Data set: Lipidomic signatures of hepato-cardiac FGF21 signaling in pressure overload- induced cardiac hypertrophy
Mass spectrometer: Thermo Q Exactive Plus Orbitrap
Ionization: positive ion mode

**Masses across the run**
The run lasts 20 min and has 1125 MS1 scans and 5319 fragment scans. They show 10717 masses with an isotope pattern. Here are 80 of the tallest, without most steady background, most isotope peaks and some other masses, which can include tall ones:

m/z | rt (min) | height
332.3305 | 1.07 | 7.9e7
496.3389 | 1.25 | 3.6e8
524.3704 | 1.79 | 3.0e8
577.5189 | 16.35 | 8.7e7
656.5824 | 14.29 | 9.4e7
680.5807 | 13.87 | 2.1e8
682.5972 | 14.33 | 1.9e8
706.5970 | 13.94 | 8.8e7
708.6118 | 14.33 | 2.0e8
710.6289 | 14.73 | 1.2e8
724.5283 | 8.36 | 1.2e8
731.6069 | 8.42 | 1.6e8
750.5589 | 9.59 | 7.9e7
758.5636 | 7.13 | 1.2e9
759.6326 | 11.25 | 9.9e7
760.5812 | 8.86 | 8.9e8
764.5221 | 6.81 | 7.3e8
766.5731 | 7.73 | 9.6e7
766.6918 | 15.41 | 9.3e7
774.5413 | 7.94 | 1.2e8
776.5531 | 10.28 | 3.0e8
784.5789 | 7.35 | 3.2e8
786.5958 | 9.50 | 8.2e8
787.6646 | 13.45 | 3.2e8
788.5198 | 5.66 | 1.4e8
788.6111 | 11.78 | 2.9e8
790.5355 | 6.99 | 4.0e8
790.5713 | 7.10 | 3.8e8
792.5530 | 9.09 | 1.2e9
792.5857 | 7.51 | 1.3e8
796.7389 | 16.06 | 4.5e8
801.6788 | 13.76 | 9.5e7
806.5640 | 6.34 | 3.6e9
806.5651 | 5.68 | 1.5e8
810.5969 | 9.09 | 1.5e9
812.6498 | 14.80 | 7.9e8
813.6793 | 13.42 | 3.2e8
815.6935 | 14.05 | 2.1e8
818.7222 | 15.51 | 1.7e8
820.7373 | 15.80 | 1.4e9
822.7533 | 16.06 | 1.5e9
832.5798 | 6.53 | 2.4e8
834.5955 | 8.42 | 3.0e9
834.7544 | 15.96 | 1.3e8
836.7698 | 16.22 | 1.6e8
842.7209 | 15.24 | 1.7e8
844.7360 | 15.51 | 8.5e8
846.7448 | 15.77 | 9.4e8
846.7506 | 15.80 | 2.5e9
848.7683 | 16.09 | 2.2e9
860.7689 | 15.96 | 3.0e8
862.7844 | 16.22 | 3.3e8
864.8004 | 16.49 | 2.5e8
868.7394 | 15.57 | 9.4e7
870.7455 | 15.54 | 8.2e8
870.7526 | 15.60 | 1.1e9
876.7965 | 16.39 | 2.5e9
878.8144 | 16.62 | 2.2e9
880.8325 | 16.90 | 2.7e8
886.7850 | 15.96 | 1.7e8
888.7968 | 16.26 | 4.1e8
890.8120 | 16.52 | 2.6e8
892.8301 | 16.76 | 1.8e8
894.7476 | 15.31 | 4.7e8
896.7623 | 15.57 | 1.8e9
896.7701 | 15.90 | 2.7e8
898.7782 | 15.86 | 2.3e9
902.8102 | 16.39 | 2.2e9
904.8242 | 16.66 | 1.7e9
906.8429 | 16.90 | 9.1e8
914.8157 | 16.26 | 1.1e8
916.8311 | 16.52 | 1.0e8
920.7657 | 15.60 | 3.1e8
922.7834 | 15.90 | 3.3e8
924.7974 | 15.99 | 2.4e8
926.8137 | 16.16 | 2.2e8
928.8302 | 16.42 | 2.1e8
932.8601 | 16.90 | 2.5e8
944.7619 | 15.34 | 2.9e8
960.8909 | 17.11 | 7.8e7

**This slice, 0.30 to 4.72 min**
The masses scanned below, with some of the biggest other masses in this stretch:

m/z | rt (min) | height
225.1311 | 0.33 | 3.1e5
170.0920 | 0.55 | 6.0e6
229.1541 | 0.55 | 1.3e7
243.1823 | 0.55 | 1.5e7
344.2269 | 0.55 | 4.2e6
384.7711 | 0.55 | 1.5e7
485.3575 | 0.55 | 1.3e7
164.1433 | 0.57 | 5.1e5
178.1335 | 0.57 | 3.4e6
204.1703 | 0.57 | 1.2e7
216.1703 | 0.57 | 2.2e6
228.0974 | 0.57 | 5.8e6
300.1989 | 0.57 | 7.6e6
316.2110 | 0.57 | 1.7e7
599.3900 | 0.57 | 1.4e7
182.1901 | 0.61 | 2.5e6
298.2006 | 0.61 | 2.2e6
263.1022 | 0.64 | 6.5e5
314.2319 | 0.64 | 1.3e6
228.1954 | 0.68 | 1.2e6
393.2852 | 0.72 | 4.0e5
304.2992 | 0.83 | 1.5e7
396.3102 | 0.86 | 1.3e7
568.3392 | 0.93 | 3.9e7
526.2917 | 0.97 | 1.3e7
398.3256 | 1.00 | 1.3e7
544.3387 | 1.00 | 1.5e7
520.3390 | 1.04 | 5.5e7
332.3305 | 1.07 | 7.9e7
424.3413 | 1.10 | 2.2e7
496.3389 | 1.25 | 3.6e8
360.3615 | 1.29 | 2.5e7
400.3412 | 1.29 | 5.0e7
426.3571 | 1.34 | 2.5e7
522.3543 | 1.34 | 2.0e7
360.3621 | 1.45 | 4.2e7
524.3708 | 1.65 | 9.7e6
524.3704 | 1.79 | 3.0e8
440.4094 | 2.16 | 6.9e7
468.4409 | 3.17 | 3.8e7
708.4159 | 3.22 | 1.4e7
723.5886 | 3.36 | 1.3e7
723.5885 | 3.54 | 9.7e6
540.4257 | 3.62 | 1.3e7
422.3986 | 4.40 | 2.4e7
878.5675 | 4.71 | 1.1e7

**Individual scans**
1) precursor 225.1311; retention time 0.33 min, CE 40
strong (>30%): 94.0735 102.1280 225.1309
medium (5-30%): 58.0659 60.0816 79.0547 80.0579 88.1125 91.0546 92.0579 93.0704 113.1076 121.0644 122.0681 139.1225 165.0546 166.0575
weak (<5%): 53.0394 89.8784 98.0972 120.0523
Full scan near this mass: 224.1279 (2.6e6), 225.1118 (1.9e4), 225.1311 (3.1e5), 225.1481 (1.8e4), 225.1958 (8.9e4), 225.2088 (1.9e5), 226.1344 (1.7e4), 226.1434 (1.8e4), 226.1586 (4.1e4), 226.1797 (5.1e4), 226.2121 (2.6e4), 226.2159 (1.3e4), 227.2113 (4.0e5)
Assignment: Composition C12H18NO3+; not identified further. What was isolated is the M+1 isotope of that ion. The spectrum may be mixed.

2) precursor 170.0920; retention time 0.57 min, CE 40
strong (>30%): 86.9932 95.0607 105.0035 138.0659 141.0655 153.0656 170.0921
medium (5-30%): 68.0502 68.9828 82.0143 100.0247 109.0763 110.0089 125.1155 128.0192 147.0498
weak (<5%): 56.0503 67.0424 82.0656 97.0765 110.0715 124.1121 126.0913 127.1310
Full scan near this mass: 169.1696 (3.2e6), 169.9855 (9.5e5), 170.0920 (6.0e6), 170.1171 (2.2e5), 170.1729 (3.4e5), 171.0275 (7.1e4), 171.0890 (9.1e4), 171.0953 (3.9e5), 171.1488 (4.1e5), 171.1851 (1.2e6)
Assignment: Likely formula C7H11N3O2 ([M+H]+, ion C7H12N3O2+).
Assigned peaks: 56.0503 C3H6N+; 68.0502 C4H6N+; 82.0656 C5H8N+ (loss of C2H4N2O2); 95.0607 C5H7N2+ (loss of C2H5NO2); 109.0763 C6H9N2+ (loss of CH3NO2); 110.0715 C5H8N3+ (loss of C2H4O2); 138.0659 C6H8N3O+ (loss of CH4O); 141.0655 C6H9N2O2+ (loss of CH3N); 153.0656 C7H9N2O2+ (loss of NH3); 170.0921 C7H12N3O2+ (precursor)
Candidates for C7H11N3O2 [M+H]+, with the chance of each: 3-methylhistidine, Cn1cncc1CC(N)C(=O)O 0.26; other 0.74

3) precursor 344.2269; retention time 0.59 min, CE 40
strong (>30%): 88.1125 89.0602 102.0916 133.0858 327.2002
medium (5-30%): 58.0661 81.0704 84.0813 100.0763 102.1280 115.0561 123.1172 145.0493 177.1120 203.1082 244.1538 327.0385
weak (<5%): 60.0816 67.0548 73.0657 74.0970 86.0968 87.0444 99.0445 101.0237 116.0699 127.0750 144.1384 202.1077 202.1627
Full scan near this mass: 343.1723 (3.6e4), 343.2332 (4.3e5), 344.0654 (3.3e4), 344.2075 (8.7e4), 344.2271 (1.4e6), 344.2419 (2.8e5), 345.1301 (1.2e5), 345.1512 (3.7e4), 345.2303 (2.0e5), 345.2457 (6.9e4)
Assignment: Tentative composition C14H34NO8+.
Assigned peaks: 81.0704 C6H9+; 87.0444 C4H7O2+; 89.0602 C4H9O2+; 101.0237 C4H5O3+; 123.1172 C9H15+; 133.0858 C6H13O3+; 145.0493 C6H9O4+; 177.1120 C8H17O4+; 244.1538 C12H22NO4+

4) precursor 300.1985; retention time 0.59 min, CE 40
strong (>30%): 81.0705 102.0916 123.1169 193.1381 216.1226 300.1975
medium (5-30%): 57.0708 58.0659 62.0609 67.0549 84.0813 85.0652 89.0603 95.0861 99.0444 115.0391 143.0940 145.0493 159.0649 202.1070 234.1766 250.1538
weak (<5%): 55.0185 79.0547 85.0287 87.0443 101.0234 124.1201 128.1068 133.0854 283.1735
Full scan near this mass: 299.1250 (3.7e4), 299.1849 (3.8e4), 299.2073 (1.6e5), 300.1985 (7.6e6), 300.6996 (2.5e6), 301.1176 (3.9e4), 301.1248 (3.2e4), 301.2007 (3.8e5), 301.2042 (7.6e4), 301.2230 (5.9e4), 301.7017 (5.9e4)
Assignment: Tentative composition C16H28NO4+. What was isolated is the M+2 isotope of that ion.

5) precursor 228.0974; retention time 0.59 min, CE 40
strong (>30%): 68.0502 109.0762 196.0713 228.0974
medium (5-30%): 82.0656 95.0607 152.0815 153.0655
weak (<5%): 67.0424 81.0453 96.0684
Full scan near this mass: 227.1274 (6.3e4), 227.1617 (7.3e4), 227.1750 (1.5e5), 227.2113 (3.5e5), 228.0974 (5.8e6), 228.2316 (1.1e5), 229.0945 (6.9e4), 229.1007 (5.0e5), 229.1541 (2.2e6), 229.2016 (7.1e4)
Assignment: Tentatively COC(=O)NC(Cc1cncn1C)C(=O)O (C9H13N3O4, [M+H]+).
Assigned peaks: 68.0502 C4H6N+; 82.0656 C5H8N+; 95.0607 C5H7N2+; 109.0762 C6H9N2+; 152.0815 C7H10N3O+ (loss of C2H4O3); 153.0655 C7H9N2O2+ (loss of C2H5NO2); 196.0713 C8H10N3O3+ (loss of CH4O); 228.0974 C9H14N3O4+ (precursor)
Candidates for C9H13N3O4 [M+H]+, with the chance of each: COC(=O)NC(Cc1cncn1C)C(=O)O 0.61; other 0.39

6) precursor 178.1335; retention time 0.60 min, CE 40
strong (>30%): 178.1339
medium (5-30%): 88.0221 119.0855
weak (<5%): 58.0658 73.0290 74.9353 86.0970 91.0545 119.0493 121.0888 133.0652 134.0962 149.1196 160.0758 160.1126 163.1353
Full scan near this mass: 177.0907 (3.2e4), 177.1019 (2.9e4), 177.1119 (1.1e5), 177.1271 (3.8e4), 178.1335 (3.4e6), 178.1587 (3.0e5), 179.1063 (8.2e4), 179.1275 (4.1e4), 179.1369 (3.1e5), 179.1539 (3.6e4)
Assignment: Tentative composition C10H16N3+. The call may need more than this one scan.

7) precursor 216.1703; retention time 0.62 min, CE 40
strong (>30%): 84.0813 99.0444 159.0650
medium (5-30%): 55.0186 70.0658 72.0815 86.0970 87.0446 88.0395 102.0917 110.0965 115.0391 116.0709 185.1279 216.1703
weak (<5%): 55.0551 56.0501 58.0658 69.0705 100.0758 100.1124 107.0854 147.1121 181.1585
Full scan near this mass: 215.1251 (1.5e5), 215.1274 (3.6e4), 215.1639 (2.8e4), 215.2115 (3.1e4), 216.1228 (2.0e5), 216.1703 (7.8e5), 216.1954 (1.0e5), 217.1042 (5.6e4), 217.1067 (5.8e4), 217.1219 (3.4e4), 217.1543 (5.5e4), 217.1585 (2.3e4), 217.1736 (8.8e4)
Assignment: Likely formula C10H21N3O2 ([M+H]+, ion C10H22N3O2+). A better scan would help confirm this.
Assigned peaks: 55.0186 C3H3O+; 70.0658 C4H8N+; 72.0815 C4H10N+; 84.0813 C5H10N+; 86.0970 C5H12N+; 87.0446 C4H7O2+; 88.0395 C3H6NO2+; 99.0444 C5H7O2+; 100.0758 C5H10NO+; 102.0917 C5H12NO+; 110.0965 C7H12N+; 116.0709 C5H10NO2+; 185.1279 C9H17N2O2+ (loss of CH5N); 216.1703 C10H22N3O2+ (precursor)

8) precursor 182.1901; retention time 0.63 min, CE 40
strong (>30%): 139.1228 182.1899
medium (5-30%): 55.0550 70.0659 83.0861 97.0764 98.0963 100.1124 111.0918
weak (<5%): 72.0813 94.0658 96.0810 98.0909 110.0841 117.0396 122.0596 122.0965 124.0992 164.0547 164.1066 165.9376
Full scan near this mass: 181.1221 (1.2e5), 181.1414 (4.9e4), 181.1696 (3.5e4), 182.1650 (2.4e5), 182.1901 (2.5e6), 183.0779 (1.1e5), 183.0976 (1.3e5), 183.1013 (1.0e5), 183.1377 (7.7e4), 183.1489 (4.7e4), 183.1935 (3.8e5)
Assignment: Likely Dicyclohexylamine, C1CCC(NC2CCCCC2)CC1 (C12H23N, [M+H]+).

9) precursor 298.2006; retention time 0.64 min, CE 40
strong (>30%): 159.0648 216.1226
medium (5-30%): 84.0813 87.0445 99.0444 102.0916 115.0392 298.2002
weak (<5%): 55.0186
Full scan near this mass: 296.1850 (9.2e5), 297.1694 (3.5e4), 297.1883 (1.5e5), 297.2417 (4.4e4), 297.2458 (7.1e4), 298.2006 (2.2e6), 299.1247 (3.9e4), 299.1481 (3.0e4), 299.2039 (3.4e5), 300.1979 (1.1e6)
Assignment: Composition C16H28NO4+; not identified further.
Assigned peaks: 84.0813 C5H10N+; 87.0445 C4H7O2+; 99.0444 C5H7O2+; 102.0916 C5H12NO+; 115.0392 C5H7O3+; 159.0648 C7H11O4+; 216.1226 C10H18NO4+ (loss of C6H10); 298.2002 C16H28NO4+ (precursor)

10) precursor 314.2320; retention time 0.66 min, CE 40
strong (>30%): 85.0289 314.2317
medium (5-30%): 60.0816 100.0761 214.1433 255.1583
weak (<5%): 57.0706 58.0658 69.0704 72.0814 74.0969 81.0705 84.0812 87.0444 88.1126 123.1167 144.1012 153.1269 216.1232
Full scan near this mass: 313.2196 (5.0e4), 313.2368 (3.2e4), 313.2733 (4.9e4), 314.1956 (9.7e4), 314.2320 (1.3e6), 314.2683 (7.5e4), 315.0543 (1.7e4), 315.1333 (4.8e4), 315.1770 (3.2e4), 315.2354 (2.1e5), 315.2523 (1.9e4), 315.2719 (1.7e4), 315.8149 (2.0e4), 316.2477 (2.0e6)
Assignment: [M+H]+ of CAR 10:1, C17H31NO4 (rule-based lipid annotation).
Assigned peaks: 60.0816 C3H10N+; 84.0812 C5H10N+; 85.0289 C4H5O2+; 100.0761 C5H10NO+; 214.1433 C11H20NO3+; 314.2317 C17H32NO4+ (precursor)

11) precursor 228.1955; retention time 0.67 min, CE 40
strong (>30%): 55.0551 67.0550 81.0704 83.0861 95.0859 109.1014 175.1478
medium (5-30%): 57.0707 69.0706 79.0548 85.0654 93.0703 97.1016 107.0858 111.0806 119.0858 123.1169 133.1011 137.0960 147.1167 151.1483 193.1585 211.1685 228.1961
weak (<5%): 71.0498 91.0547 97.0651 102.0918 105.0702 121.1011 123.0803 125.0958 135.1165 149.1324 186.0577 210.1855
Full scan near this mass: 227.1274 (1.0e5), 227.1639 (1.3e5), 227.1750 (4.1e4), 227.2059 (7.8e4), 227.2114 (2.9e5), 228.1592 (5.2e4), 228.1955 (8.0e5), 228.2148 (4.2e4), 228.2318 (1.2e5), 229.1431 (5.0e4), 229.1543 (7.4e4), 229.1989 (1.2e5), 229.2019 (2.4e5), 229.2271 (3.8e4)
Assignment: Composition C13H26NO2+; not identified further.
Assigned peaks: 55.0551 C4H7+; 57.0707 C4H9+; 67.0550 C5H7+; 69.0706 C5H9+; 79.0548 C6H7+; 81.0704 C6H9+; 83.0861 C6H11+; 85.0654 C5H9O+; 91.0547 C7H7+; 93.0703 C7H9+; 95.0859 C7H11+; 97.0651 C6H9O+; 97.1016 C7H13+; 105.0702 C8H9+; 107.0858 C8H11+; 109.1014 C8H13+; 111.0806 C7H11O+; 119.0858 C9H11+; 121.1011 C9H13+; 123.1169 C9H15+; 133.1011 C10H13+; 147.1167 C11H15+; 149.1324 C11H17+; 151.1483 C11H19+ (loss of C2H7NO2); 175.1478 C13H19+ (loss of 2 H2O + NH3); 193.1585 C13H21O+ (loss of H2O + NH3); 228.1961 C13H26NO2+ (precursor)

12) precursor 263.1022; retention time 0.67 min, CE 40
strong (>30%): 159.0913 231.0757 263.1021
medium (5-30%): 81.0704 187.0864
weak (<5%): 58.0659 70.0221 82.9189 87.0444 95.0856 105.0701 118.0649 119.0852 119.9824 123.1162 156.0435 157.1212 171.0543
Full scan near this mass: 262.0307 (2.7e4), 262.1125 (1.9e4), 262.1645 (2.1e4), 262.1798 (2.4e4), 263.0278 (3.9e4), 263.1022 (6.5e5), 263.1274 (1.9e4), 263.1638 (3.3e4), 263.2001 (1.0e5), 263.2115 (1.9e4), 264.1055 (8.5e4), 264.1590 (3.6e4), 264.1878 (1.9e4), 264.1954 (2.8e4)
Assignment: Tentative composition C13H15N2O4+. The call may need more than this one scan.
Assigned peaks: 58.0659 C3H8N+; 81.0704 C6H9+; 87.0444 C4H7O2+; 95.0856 C7H11+; 105.0701 C8H9+; 118.0649 C8H8N+; 119.0852 C9H11+; 159.0913 C10H11N2+; 187.0864 C11H11N2O+ (loss of C2H4O3); 231.0757 C12H11N2O3+ (loss of CH4O); 263.1021 C13H15N2O4+ (precursor)

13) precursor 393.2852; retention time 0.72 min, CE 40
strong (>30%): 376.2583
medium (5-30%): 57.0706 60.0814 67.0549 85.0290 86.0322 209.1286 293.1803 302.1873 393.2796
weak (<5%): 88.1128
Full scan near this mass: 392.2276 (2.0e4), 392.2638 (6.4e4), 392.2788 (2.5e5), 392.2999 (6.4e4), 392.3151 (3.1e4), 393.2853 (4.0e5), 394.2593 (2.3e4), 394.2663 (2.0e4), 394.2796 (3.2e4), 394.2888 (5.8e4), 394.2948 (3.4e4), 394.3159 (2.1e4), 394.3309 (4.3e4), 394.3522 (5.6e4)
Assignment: Tentative composition C21H37N4O3+.

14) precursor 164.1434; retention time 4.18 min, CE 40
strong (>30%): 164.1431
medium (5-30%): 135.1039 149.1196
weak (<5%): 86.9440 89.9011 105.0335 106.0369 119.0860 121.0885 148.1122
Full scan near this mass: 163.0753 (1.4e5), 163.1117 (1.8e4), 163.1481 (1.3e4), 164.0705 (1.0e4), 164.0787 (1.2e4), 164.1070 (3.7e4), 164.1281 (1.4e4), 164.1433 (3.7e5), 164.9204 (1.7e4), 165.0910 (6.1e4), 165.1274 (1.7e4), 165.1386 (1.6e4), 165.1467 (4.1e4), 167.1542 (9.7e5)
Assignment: Likely formula C11H17N ([M+H]+, ion C11H18N+).
Assigned peaks: 119.0860 C9H11+ (loss of C2H7N); 121.0885 C8H11N+•; 135.1039 C9H13N+•; 148.1122 C10H14N+ (loss of CH4); 149.1196 C10H15N+•; 164.1431 C11H18N+ (precursor)

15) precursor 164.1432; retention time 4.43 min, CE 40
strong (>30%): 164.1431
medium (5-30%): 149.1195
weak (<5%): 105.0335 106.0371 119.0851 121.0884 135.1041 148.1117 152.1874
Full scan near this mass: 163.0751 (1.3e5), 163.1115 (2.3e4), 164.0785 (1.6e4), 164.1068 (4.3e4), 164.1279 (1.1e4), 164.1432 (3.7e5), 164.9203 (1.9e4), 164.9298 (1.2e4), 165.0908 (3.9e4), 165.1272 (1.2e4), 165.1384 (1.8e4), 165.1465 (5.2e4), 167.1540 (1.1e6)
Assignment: Likely formula C11H17N ([M+H]+, ion C11H18N+).
Assigned peaks: 119.0851 C9H11+ (loss of C2H7N); 121.0884 C8H11N+•; 135.1041 C9H13N+•; 148.1117 C10H14N+ (loss of CH4); 149.1195 C10H15N+•; 164.1431 C11H18N+ (precursor)

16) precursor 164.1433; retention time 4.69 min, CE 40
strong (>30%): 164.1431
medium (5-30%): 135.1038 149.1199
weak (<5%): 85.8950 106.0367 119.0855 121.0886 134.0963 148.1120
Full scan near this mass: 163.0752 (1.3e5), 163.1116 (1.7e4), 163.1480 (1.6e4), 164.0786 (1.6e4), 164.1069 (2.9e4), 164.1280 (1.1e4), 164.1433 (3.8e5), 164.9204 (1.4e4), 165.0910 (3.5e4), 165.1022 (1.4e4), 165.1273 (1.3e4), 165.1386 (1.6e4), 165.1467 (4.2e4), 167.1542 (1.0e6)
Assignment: Likely formula C11H17N ([M+H]+, ion C11H18N+).
Assigned peaks: 119.0855 C9H11+ (loss of C2H7N); 121.0886 C8H11N+•; 134.0963 C9H12N+ (loss of C2H6); 135.1038 C9H13N+•; 148.1120 C10H14N+ (loss of CH4); 149.1199 C10H15N+•; 164.1431 C11H18N+ (precursor)

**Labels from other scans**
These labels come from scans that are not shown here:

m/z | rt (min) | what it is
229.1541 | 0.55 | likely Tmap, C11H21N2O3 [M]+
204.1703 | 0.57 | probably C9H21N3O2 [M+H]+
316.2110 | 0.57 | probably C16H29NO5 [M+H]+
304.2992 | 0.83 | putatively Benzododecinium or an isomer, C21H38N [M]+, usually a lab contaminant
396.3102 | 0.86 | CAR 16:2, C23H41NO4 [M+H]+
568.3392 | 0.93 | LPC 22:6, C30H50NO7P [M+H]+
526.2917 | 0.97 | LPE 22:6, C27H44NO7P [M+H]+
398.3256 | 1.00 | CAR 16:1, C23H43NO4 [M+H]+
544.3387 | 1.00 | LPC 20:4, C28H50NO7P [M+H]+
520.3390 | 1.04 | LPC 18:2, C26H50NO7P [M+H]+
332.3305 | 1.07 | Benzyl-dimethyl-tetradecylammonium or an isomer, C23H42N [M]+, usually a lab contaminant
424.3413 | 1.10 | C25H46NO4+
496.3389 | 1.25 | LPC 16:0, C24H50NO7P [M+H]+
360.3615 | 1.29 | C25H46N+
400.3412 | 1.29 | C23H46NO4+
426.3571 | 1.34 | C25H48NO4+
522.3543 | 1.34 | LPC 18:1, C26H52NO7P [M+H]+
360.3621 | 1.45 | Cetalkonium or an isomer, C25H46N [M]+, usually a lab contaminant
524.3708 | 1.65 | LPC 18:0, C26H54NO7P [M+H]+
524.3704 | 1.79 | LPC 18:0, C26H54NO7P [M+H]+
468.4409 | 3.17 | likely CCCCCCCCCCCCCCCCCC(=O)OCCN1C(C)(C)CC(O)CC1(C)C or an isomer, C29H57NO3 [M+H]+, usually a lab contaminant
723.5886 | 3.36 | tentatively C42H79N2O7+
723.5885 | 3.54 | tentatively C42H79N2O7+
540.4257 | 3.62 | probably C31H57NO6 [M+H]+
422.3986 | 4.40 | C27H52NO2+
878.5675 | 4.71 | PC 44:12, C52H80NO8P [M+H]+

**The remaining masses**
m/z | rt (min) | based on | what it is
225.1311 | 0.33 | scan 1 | perhaps an isotope peak of C12H18NO3+
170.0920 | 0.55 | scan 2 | probably C7H11N3O2 [M+H]+
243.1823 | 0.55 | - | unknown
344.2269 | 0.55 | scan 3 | tentatively C14H34NO8+, in a PEG-type series, so probably a contaminant
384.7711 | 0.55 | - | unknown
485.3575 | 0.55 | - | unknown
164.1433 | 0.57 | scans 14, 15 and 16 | probably C11H17N [M+H]+
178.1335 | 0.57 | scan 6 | tentatively C10H16N3+
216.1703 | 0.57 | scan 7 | probably C10H21N3O2 [M+H]+
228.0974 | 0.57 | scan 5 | tentatively COC(=O)NC(Cc1cncn1C)C(=O)O, C9H13N3O4 [M+H]+
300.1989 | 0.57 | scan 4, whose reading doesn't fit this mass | unknown
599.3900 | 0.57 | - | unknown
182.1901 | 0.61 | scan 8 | likely Dicyclohexylamine, C12H23N [M+H]+, usually a lab contaminant
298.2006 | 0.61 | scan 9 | C16H28NO4+
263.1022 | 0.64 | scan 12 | tentatively C13H15N2O4+
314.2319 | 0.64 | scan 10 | CAR 10:1, C17H31NO4 [M+H]+
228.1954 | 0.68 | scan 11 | C13H26NO2+
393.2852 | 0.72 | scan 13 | tentatively C21H37N4O3+
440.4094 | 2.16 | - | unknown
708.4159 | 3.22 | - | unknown